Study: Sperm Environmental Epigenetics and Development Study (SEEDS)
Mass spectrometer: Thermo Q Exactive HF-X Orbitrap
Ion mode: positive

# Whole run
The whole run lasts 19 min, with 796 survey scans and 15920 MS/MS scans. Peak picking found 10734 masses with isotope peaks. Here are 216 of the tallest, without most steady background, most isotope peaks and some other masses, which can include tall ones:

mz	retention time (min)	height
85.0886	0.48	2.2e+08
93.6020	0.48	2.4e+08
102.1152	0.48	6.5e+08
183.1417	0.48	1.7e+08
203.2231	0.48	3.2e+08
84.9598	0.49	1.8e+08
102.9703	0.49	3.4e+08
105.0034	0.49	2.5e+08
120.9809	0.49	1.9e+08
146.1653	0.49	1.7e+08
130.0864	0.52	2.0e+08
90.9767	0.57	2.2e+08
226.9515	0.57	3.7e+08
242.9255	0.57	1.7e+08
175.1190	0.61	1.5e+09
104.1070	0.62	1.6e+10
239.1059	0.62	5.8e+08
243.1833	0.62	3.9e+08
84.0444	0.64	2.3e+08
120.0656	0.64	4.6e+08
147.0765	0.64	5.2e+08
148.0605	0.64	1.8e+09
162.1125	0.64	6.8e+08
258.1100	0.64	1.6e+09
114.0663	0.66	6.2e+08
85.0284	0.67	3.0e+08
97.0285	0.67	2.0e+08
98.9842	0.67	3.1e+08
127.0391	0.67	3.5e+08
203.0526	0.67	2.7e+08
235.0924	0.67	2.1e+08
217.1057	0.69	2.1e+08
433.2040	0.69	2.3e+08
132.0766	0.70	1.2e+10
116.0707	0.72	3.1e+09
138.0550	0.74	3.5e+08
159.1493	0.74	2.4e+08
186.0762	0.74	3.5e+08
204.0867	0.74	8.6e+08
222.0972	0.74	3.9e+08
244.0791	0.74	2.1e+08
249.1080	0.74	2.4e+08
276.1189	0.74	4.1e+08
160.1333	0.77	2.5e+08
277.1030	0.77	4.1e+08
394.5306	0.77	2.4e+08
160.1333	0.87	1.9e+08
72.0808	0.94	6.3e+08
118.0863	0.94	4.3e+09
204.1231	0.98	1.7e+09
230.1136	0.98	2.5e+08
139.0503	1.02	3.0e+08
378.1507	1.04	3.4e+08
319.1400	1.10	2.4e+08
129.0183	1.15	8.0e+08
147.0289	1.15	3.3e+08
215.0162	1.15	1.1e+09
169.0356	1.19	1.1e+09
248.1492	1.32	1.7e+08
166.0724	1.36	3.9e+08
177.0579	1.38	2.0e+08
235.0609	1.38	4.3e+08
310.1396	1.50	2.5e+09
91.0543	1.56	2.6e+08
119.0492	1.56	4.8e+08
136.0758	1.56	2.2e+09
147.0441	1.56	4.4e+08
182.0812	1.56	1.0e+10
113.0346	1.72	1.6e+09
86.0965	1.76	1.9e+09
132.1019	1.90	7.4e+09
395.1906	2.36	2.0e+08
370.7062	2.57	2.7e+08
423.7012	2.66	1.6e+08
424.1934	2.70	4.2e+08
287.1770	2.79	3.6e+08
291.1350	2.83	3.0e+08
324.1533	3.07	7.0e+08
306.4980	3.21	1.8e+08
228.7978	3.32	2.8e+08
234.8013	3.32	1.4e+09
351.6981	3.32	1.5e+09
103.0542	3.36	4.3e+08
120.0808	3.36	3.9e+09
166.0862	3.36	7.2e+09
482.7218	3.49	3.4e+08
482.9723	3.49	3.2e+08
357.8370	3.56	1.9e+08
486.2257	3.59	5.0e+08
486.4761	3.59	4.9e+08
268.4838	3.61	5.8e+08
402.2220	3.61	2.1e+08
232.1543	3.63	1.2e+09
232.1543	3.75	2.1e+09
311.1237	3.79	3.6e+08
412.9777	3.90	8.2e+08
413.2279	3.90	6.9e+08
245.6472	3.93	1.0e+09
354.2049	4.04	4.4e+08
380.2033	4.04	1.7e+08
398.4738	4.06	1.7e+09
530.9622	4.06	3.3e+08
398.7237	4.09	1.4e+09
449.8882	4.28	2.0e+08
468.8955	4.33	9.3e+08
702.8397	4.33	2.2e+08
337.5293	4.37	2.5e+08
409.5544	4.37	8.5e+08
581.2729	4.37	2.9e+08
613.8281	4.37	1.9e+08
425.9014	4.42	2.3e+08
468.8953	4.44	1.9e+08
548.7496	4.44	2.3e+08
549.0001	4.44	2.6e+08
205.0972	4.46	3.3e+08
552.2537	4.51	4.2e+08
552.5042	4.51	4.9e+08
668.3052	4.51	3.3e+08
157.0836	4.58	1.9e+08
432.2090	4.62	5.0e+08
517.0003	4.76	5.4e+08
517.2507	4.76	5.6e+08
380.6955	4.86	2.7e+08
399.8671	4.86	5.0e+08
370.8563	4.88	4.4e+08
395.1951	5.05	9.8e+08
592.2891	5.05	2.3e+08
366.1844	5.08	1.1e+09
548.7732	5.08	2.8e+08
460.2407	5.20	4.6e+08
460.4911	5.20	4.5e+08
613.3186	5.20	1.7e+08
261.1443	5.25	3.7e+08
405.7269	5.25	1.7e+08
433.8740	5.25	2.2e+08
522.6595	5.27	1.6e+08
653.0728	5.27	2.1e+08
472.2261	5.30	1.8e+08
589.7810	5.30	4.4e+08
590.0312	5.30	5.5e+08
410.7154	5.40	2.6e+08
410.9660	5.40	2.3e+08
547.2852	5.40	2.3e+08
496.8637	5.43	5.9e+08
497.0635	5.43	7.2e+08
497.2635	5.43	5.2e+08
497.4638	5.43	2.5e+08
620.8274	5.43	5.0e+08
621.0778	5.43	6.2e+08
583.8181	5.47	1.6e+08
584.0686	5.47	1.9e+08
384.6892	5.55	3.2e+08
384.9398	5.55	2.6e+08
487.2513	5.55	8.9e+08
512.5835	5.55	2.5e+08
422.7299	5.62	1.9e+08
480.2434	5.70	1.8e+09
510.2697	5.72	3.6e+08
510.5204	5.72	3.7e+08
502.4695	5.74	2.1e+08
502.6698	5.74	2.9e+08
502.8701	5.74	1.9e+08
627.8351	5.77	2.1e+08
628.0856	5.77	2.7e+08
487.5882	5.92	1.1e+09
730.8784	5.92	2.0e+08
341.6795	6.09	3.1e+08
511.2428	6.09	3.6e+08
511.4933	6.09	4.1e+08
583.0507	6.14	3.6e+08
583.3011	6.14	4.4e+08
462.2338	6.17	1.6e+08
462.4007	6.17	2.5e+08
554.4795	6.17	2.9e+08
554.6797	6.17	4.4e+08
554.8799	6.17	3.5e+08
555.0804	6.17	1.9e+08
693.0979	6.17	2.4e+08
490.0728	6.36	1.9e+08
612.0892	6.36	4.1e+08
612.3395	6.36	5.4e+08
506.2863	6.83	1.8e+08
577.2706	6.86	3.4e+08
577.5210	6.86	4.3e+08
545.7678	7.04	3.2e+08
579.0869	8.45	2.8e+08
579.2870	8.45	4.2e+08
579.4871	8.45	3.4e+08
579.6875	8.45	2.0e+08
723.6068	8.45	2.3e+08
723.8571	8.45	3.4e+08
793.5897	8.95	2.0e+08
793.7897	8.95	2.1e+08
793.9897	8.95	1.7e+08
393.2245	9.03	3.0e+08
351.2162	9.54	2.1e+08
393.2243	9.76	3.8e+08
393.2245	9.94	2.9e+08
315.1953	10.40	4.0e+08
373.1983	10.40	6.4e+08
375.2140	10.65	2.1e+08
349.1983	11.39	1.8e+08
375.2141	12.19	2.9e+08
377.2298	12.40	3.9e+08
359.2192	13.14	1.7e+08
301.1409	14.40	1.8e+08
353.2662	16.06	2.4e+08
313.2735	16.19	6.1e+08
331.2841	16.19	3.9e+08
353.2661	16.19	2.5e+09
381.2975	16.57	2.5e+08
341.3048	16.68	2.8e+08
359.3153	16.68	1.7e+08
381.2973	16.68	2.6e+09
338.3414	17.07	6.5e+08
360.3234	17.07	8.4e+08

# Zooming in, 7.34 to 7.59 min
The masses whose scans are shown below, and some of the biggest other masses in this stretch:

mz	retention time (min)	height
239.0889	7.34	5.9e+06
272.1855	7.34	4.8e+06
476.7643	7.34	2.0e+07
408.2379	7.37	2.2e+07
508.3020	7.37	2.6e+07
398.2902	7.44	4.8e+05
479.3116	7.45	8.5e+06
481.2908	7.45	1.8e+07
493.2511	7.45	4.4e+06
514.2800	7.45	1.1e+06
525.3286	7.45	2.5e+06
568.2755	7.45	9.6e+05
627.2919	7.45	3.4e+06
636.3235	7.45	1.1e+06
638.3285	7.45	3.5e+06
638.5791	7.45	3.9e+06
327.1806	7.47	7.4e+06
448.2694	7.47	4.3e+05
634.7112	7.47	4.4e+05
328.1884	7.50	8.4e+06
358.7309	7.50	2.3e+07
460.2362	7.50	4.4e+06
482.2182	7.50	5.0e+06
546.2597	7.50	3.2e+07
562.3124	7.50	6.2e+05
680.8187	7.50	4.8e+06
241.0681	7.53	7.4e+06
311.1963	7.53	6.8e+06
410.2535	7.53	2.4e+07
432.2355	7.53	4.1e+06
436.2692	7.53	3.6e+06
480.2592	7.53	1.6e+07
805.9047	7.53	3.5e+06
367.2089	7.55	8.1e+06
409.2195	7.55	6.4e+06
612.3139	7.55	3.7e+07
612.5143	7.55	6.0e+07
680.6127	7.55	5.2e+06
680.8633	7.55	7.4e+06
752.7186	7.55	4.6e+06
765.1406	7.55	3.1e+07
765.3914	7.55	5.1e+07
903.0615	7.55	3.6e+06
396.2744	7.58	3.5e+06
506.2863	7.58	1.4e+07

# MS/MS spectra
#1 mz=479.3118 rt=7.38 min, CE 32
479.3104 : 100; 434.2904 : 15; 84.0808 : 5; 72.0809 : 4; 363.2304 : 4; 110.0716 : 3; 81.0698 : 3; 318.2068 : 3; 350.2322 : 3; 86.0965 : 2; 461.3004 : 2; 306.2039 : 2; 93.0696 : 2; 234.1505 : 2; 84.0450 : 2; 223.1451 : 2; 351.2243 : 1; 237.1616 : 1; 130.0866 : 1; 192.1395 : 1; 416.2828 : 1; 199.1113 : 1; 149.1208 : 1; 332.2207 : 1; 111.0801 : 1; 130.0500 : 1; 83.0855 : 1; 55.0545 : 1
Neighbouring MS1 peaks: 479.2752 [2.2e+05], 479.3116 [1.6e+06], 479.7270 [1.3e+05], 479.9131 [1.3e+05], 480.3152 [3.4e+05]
The ion is C26H43N2O6+. (p = 0.97).
Fragment ions:
- m/z 55.0545 C4H7+
- m/z 72.0809 C4H10N+
- m/z 81.0698 C6H9+
- m/z 83.0855 C6H11+
- m/z 84.0450 C4H6NO+
- m/z 84.0808 C5H10N+
- m/z 86.0965 C5H12N+
- m/z 93.0696 C7H9+
- m/z 111.0801 C7H11O+
- m/z 130.0500 C5H8NO3+
- m/z 130.0866 C6H12NO2+
- m/z 192.1395 C12H18NO+
- m/z 199.1113 C14H15O+
- m/z 223.1451 C12H19N2O2+
- m/z 318.2068 C19H28NO3+
- m/z 350.2322 C20H32NO4+
- m/z 434.2904 C25H40NO5+ (CH3NO lost)
- m/z 461.3004 C26H41N2O5+ (H2O lost)
- m/z 479.3104 precursor

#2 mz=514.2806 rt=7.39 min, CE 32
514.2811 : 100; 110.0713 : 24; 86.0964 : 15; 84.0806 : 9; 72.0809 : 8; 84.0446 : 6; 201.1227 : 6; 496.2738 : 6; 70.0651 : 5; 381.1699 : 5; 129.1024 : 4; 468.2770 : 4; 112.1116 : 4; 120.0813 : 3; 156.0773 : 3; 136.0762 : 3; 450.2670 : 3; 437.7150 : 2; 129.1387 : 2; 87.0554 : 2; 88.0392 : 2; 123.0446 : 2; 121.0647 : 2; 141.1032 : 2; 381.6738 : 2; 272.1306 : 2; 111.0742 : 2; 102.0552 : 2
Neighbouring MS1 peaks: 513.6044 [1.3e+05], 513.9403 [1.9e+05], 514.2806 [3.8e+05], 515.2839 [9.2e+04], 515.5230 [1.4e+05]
Small ions: 156.0773 C6H10N3O2+, 136.0762 C8H10NO+, 129.1387 C7H17N2+, 129.1024 C6H13N2O+, 123.0446 C7H7O2+, 121.0647 C8H9O+, 120.0813 C8H10N+, 112.1116 C7H14N+, 110.0713 C5H8N3+, 102.0552 C4H8NO2+, 88.0392 C3H6NO2+, 87.0554 C3H7N2O+, 86.0964 C5H12N+, 84.0806 C5H10N+, 84.0446 C4H6NO+, 72.0809 C4H10N+, 70.0651 C4H8N+. Commonly read as 110.0713 (histidine immonium), 86.0964 (leucine or isoleucine immonium), 84.0806 (lysine or pipecolate immonium), though other structures fit. Formula candidates: C30H36N5O3+ 0.30. The spectrum may be mixed.

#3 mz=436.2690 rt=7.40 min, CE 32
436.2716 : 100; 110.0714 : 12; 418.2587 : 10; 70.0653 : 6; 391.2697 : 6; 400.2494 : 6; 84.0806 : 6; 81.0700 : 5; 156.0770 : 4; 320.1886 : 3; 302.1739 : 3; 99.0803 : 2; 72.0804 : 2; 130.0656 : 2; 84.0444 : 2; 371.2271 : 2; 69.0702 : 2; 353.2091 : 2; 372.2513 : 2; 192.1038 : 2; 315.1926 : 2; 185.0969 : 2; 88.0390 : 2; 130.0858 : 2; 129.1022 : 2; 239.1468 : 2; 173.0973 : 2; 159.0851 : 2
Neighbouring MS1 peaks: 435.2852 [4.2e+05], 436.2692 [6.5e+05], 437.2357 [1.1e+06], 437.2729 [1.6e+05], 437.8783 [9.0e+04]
The ion is C24H38NO6+. This scan alone may not settle the call. (p = 0.97).
Fragment ions:
- m/z 69.0702 C5H9+
- m/z 70.0653 C4H8N+
- m/z 72.0804 C4H10N+
- m/z 81.0700 C6H9+
- m/z 84.0444 C4H6NO+
- m/z 84.0806 C5H10N+
- m/z 88.0390 C3H6NO2+
- m/z 99.0803 C6H11O+
- m/z 130.0656 C9H8N+
- m/z 130.0858 C6H12NO2+
- m/z 185.0969 C13H13O+
- m/z 400.2494 C24H34NO4+ (2 H2O lost)
- m/z 418.2587 C24H36NO5+ (H2O lost)
- m/z 436.2716 precursor

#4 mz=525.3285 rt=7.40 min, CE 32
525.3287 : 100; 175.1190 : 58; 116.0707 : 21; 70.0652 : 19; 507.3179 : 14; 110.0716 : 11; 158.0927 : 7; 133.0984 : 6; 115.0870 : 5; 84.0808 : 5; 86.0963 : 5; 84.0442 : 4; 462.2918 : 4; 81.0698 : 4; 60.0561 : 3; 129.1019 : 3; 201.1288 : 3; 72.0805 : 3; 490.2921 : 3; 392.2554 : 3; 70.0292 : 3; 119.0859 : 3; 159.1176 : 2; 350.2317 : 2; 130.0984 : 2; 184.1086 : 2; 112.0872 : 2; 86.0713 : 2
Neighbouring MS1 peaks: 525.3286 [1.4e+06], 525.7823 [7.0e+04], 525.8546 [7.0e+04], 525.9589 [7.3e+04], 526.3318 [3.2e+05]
Ion formula probably C26H45N4O7+. (p = 0.79).
Fragment ions:
- m/z 70.0292 C3H4NO+
- m/z 70.0652 C4H8N+
- m/z 72.0805 C4H10N+
- m/z 81.0698 C6H9+
- m/z 84.0442 C4H6NO+
- m/z 84.0808 C5H10N+
- m/z 86.0963 C5H12N+
- m/z 110.0716 C5H8N3+
- m/z 115.0870 C5H11N2O+
- m/z 116.0707 C5H10NO2+
- m/z 119.0859 C9H11+
- m/z 129.1019 C6H13N2O+
- m/z 158.0927 C6H12N3O2+
- m/z 175.1190 C6H15N4O2+
- m/z 392.2554 C21H34N3O4+
- m/z 490.2921 C26H40N3O6+ (H2O + NH3 lost)
- m/z 507.3179 C26H43N4O6+ (H2O lost)
- m/z 525.3287 precursor

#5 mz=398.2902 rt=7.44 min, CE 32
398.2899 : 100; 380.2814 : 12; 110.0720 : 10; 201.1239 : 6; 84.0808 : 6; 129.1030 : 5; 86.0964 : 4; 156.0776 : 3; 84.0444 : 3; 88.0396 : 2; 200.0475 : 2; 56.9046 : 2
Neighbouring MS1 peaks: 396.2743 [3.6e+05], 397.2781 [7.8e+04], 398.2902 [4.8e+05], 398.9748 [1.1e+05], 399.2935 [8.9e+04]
Small ions: 129.1030 C6H13N2O+, 88.0396 C3H6NO2+, 86.0964 C5H12N+, 84.0808 C5H10N+, 84.0444 C4H6NO+. Commonly read as 86.0964 (leucine or isoleucine immonium), 84.0808 (lysine or pipecolate immonium), 84.0444 (glutamate or glutamine fragment), though other structures fit.

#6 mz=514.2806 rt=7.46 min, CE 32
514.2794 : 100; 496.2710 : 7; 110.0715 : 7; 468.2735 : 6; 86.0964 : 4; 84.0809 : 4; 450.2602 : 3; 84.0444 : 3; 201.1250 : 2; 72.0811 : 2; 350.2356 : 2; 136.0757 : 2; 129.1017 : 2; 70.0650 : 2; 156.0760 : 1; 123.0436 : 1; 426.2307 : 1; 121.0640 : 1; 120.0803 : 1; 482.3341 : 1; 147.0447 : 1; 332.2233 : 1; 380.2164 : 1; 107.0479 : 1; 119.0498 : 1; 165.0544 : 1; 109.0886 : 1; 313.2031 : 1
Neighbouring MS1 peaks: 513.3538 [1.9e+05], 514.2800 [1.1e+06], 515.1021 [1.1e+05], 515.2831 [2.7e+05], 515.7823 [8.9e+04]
Ion formula probably C29H40NO7+. The call may need more than this one scan. (p = 0.57).
Fragment ions:
- m/z 70.0650 C4H8N+
- m/z 72.0811 C4H10N+
- m/z 84.0444 C4H6NO+
- m/z 84.0809 C5H10N+
- m/z 86.0964 C5H12N+
- m/z 119.0498 C8H7O+
- m/z 120.0803 C8H10N+
- m/z 121.0640 C8H9O+
- m/z 123.0436 C7H7O2+
- m/z 136.0757 C8H10NO+
- m/z 147.0447 C9H7O2+
- m/z 165.0544 C9H9O3+
- m/z 313.2031 C20H27NO2+•
- m/z 332.2233 C20H30NO3+
- m/z 450.2602 C25H38O7+•
- m/z 468.2735 C28H38NO5+ (CH2O2 lost)
- m/z 496.2710 C29H38NO6+ (H2O lost)
- m/z 514.2794 precursor

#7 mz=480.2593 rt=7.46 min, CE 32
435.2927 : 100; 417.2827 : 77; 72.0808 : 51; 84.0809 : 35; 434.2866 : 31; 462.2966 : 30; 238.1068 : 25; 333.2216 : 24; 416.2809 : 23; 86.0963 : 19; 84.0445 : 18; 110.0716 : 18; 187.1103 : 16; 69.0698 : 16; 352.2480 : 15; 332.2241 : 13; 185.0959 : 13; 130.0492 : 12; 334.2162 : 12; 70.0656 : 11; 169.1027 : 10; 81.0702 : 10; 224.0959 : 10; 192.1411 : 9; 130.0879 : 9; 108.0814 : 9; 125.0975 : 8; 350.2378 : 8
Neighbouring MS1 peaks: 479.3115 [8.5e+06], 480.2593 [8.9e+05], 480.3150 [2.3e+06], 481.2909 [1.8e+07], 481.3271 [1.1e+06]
The ion is C25H38NO8+. This scan alone may not settle the call. The spectrum may be mixed.

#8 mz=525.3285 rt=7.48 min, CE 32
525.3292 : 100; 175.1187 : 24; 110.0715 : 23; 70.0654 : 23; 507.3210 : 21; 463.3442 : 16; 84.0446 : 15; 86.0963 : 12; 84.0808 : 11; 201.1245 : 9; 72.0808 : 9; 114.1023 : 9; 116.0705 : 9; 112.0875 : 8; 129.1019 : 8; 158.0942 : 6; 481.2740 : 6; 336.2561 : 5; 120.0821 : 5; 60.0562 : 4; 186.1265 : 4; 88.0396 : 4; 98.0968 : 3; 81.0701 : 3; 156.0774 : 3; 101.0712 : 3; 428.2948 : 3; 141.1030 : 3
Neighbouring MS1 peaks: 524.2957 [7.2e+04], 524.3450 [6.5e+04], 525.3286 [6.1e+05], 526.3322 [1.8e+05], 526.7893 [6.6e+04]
Ion formula probably C26H45N4O7+. (p = 0.79).
Fragment ions:
- m/z 70.0654 C4H8N+
- m/z 72.0808 C4H10N+
- m/z 81.0701 C6H9+
- m/z 84.0446 C4H6NO+
- m/z 84.0808 C5H10N+
- m/z 86.0963 C5H12N+
- m/z 88.0396 C3H6NO2+
- m/z 98.0968 C6H12N+
- m/z 101.0712 C4H9N2O+
- m/z 110.0715 C5H8N3+
- m/z 112.0875 C5H10N3+
- m/z 114.1023 C5H12N3+
- m/z 116.0705 C5H10NO2+
- m/z 129.1019 C6H13N2O+
- m/z 141.1030 C7H13N2O+
- m/z 156.0774 C6H10N3O2+
- m/z 175.1187 C6H15N4O2+
- m/z 201.1245 C9H17N2O3+
- m/z 336.2561 C23H32N2+•
- m/z 525.3292 precursor

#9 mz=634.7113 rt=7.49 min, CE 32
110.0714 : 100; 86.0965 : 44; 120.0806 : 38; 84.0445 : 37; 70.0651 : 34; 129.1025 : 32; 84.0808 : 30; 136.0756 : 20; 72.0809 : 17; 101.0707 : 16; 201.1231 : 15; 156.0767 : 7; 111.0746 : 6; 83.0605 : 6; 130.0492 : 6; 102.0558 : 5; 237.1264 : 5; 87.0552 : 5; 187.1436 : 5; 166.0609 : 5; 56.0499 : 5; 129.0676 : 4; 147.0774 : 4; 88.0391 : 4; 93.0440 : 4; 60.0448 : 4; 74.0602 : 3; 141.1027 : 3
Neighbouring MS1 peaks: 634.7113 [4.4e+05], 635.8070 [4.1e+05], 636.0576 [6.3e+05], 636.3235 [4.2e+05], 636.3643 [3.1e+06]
Small ions: 156.0767 C6H10N3O2+, 136.0756 C8H10NO+, 129.1025 C6H13N2O+, 120.0806 C8H10N+, 110.0714 C5H8N3+, 101.0707 C4H9N2O+, 87.0552 C3H7N2O+, 86.0965 C5H12N+, 84.0808 C5H10N+, 84.0445 C4H6NO+, 83.0605 C4H7N2+, 72.0809 C4H10N+, 70.0651 C4H8N+. Commonly read as 136.0756 (tyrosine immonium), 120.0806 (phenylalanine immonium), 110.0714 (histidine immonium), though other structures fit. The spectrum may be mixed.

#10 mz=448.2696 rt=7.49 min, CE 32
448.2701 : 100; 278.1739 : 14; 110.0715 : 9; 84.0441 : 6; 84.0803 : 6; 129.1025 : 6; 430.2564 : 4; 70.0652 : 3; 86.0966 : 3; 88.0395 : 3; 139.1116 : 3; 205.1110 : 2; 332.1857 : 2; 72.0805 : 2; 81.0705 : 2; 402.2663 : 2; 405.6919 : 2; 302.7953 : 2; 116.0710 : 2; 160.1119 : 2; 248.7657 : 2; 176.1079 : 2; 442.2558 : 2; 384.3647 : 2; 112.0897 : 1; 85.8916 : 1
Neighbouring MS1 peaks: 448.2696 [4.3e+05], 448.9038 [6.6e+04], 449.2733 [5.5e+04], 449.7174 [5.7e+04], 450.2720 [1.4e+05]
Small ions: 160.1119 C11H14N+, 139.1116 C9H15O+, 129.1025 C6H13N2O+, 116.0710 C5H10NO2+, 110.0715 C5H8N3+, 88.0395 C3H6NO2+, 86.0966 C5H12N+, 84.0803 C5H10N+, 84.0441 C4H6NO+, 81.0705 C6H9+, 72.0805 C4H10N+, 70.0652 C4H8N+. Commonly read as 110.0715 (histidine immonium), 86.0966 (leucine or isoleucine immonium), 84.0803 (lysine or pipecolate immonium), though other structures fit.

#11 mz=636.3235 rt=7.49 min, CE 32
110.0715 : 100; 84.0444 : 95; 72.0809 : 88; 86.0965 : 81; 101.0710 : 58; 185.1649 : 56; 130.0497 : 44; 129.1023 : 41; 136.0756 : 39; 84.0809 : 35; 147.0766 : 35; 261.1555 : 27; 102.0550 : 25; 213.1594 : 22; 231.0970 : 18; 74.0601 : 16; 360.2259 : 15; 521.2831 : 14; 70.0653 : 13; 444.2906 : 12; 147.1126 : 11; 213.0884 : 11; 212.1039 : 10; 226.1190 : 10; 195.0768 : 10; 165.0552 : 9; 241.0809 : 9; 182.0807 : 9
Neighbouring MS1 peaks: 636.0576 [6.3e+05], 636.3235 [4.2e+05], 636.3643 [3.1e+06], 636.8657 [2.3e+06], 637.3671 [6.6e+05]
Small ions: 147.1126 C6H15N2O2+, 147.0766 C5H11N2O3+, 136.0756 C8H10NO+, 130.0497 C5H8NO3+, 129.1023 C6H13N2O+, 110.0715 C5H8N3+, 102.0550 C4H8NO2+, 101.0710 C4H9N2O+, 86.0965 C5H12N+, 84.0809 C5H10N+, 84.0444 C4H6NO+, 74.0601 C3H8NO+, 72.0809 C4H10N+, 70.0653 C4H8N+. Commonly read as 136.0756 (tyrosine immonium), 110.0715 (histidine immonium), 86.0965 (leucine or isoleucine immonium), though other structures fit. The spectrum may be mixed.

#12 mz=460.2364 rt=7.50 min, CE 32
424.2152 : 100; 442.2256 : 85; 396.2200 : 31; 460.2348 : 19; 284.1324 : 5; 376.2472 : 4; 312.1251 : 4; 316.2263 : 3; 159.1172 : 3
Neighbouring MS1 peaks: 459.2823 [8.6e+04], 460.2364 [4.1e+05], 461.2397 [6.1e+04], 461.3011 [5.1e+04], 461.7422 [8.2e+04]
Precursor loses H2O to 442.2256, 2 H2O to 424.2152, CH2O2 + H2O to 396.2200. Formula candidates: C22H38NO7S+ 0.71. The first would be C22H37NO7S as [M+H]+. Assuming C22H38NO7S+: fragments: 442.2256 C22H36NO6S+, 424.2152 C22H34NO5S+, 396.2200 C21H34NO4S+, 284.1324 C14H22NO3S+.

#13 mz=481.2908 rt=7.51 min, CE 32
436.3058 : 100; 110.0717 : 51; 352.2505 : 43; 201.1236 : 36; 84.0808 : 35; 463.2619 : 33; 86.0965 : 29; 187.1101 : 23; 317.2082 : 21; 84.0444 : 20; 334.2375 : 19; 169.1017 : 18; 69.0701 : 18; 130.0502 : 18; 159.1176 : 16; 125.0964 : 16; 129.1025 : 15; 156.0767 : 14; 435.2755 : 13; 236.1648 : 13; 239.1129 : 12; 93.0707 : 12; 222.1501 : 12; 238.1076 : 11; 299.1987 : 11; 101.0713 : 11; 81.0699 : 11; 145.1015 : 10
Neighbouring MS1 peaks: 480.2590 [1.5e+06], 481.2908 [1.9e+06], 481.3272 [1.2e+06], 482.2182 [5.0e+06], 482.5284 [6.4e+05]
Small ions: 169.1017 C13H13+, 156.0767 C6H10N3O2+, 145.1015 C11H13+, 130.0502 C5H8NO3+, 129.1025 C6H13N2O+, 125.0964 C8H13O+, 110.0717 C5H8N3+, 101.0713 C4H9N2O+, 86.0965 C5H12N+, 84.0808 C5H10N+, 84.0444 C4H6NO+, 81.0699 C6H9+, 69.0701 C5H9+. Commonly read as 110.0717 (histidine immonium), 86.0965 (leucine or isoleucine immonium), 84.0808 (lysine or pipecolate immonium), though other structures fit. The spectrum may be mixed.

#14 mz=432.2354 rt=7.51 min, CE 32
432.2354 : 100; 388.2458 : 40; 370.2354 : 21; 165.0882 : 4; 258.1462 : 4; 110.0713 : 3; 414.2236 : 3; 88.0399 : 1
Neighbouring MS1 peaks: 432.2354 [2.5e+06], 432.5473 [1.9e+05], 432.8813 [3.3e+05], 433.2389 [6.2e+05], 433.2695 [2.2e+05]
C22H35NNaO6+; most likely C22H35NO6 as [M+Na]+. No structure assigned. (p = 0.97).
Fragment ions:
- m/z 165.0882 C8H14NaO2+
- m/z 258.1462 C14H21NNaO2+
- m/z 370.2354 C21H33NNaO3+ (CH2O3 lost)
- m/z 388.2458 C21H35NNaO4+ (CO2 lost)
- m/z 432.2354 precursor

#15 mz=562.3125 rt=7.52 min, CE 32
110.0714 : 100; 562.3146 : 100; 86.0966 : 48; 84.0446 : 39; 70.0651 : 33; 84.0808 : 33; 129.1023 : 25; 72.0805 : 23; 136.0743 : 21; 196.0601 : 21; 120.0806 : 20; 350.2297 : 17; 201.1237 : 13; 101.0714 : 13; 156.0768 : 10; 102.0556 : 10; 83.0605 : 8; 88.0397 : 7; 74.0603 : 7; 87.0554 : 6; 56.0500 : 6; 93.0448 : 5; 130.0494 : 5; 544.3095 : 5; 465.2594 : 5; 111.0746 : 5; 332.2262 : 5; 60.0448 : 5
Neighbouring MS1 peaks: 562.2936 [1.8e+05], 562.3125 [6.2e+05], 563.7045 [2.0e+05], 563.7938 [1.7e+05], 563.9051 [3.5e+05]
Small ions: 156.0768 C6H10N3O2+, 130.0494 C5H8NO3+, 129.1023 C6H13N2O+, 120.0806 C8H10N+, 110.0714 C5H8N3+, 102.0556 C4H8NO2+, 101.0714 C4H9N2O+, 93.0448 C5H5N2+, 88.0397 C3H6NO2+, 87.0554 C3H7N2O+, 86.0966 C5H12N+, 84.0808 C5H10N+, 84.0446 C4H6NO+, 83.0605 C4H7N2+, 74.0603 C3H8NO+, 72.0805 C4H10N+, 70.0651 C4H8N+, 56.0500 C3H6N+. Commonly read as 120.0806 (phenylalanine immonium), 110.0714 (histidine immonium), 86.0966 (leucine or isoleucine immonium), though other structures fit. Formula candidates: C29H44N3O8+ 0.31. The spectrum may be mixed.

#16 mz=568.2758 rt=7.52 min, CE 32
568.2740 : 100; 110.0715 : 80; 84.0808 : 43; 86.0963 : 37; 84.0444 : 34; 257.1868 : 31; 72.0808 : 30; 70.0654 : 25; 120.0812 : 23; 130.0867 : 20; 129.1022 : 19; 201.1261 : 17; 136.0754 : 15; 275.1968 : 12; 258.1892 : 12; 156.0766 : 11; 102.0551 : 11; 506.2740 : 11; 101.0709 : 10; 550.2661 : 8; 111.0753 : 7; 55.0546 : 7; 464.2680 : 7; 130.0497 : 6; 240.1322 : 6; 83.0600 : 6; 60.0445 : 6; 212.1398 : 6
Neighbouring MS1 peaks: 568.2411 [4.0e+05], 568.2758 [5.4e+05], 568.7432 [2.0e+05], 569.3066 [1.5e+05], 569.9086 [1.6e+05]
Small ions: 156.0766 C6H10N3O2+, 136.0754 C8H10NO+, 130.0867 C6H12NO2+, 130.0497 C5H8NO3+, 129.1022 C6H13N2O+, 120.0812 C8H10N+, 110.0715 C5H8N3+, 102.0551 C4H8NO2+, 101.0709 C4H9N2O+, 86.0963 C5H12N+, 84.0808 C5H10N+, 84.0444 C4H6NO+, 83.0600 C4H7N2+, 72.0808 C4H10N+, 70.0654 C4H8N+, 60.0445 C2H6NO+, 55.0546 C4H7+. Commonly read as 136.0754 (tyrosine immonium), 120.0812 (phenylalanine immonium), 110.0715 (histidine immonium), though other structures fit. Formula candidates: C29H38N5O7+ 0.09. The spectrum may be mixed.

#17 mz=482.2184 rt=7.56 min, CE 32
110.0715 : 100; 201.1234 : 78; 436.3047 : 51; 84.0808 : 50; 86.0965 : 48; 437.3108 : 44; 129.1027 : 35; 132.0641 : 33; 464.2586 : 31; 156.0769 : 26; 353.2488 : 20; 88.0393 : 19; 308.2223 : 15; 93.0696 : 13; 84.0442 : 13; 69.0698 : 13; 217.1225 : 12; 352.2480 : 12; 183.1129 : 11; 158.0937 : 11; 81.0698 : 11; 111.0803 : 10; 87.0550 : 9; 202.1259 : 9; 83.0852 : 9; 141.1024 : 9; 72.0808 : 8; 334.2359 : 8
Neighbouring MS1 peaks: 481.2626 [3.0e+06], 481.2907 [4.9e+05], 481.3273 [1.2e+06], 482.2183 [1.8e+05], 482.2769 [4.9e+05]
Small ions: 156.0769 C6H10N3O2+, 141.1024 C7H13N2O+, 129.1027 C6H13N2O+, 111.0803 C7H11O+, 110.0715 C5H8N3+, 93.0696 C7H9+, 88.0393 C3H6NO2+, 87.0550 C3H7N2O+, 86.0965 C5H12N+, 84.0808 C5H10N+, 84.0442 C4H6NO+, 83.0852 C6H11+, 81.0698 C6H9+, 72.0808 C4H10N+, 69.0698 C5H9+. Commonly read as 110.0715 (histidine immonium), 86.0965 (leucine or isoleucine immonium), 84.0808 (lysine or pipecolate immonium), though other structures fit. The spectrum may be mixed.

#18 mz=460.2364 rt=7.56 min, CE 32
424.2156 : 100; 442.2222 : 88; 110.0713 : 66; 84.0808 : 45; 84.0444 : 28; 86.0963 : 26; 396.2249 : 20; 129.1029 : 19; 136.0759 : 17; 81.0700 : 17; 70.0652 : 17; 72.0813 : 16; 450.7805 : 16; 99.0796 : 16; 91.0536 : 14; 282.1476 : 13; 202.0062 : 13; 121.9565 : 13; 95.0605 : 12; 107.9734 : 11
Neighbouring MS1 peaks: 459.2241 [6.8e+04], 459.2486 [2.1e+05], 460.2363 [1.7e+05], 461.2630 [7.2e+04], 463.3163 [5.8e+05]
Precursor loses 2 H2O to 424.2156. Small ions: 136.0759 C8H10NO+, 129.1029 C6H13N2O+, 110.0713 C5H8N3+, 95.0605 C5H7N2+, 86.0963 C5H12N+, 84.0808 C5H10N+, 84.0444 C4H6NO+, 81.0700 C6H9+, 72.0813 C4H10N+, 70.0652 C4H8N+. Commonly read as 136.0759 (tyrosine immonium), 110.0713 (histidine immonium), 86.0963 (leucine or isoleucine immonium), though other structures fit.

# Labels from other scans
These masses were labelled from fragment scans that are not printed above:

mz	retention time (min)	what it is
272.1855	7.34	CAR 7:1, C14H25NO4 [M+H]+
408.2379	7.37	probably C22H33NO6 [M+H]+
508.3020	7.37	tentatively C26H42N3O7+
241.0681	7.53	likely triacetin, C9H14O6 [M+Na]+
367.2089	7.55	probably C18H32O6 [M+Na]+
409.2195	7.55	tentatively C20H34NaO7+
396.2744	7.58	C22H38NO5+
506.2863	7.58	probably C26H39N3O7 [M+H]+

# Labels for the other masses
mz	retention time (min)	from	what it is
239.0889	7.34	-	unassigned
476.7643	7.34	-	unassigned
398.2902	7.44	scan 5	unassigned
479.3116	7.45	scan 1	C26H43N2O6+
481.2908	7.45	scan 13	unassigned
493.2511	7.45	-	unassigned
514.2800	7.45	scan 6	tentatively C29H40NO7+
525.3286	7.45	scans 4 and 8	tentatively C26H45N4O7+
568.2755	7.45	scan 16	unassigned
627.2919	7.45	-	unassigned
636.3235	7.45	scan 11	unassigned
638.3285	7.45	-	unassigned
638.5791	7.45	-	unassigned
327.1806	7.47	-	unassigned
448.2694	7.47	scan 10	unassigned
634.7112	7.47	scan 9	unassigned
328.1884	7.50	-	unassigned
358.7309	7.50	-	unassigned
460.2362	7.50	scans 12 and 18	unassigned
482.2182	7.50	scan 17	unassigned
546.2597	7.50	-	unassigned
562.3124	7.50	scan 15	unassigned
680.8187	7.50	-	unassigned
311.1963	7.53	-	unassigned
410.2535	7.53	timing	probably [M+H]+ of the molecule that gives 432.2355 (C22H35NO6)
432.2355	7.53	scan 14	probably C22H35NO6 [M+Na]+
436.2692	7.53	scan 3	probably C24H38NO6+
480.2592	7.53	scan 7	probably C25H38NO8+ (the spectrum may be mixed)
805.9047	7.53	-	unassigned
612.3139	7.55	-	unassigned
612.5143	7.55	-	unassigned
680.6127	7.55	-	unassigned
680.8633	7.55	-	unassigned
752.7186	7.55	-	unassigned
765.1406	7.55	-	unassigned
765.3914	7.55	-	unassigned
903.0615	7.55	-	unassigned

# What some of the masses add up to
- At 7.53 min, 2 masses probably come from one molecule, C22H35NO6: 432.2355 [M+Na]+ and 410.2535 [M+H]+.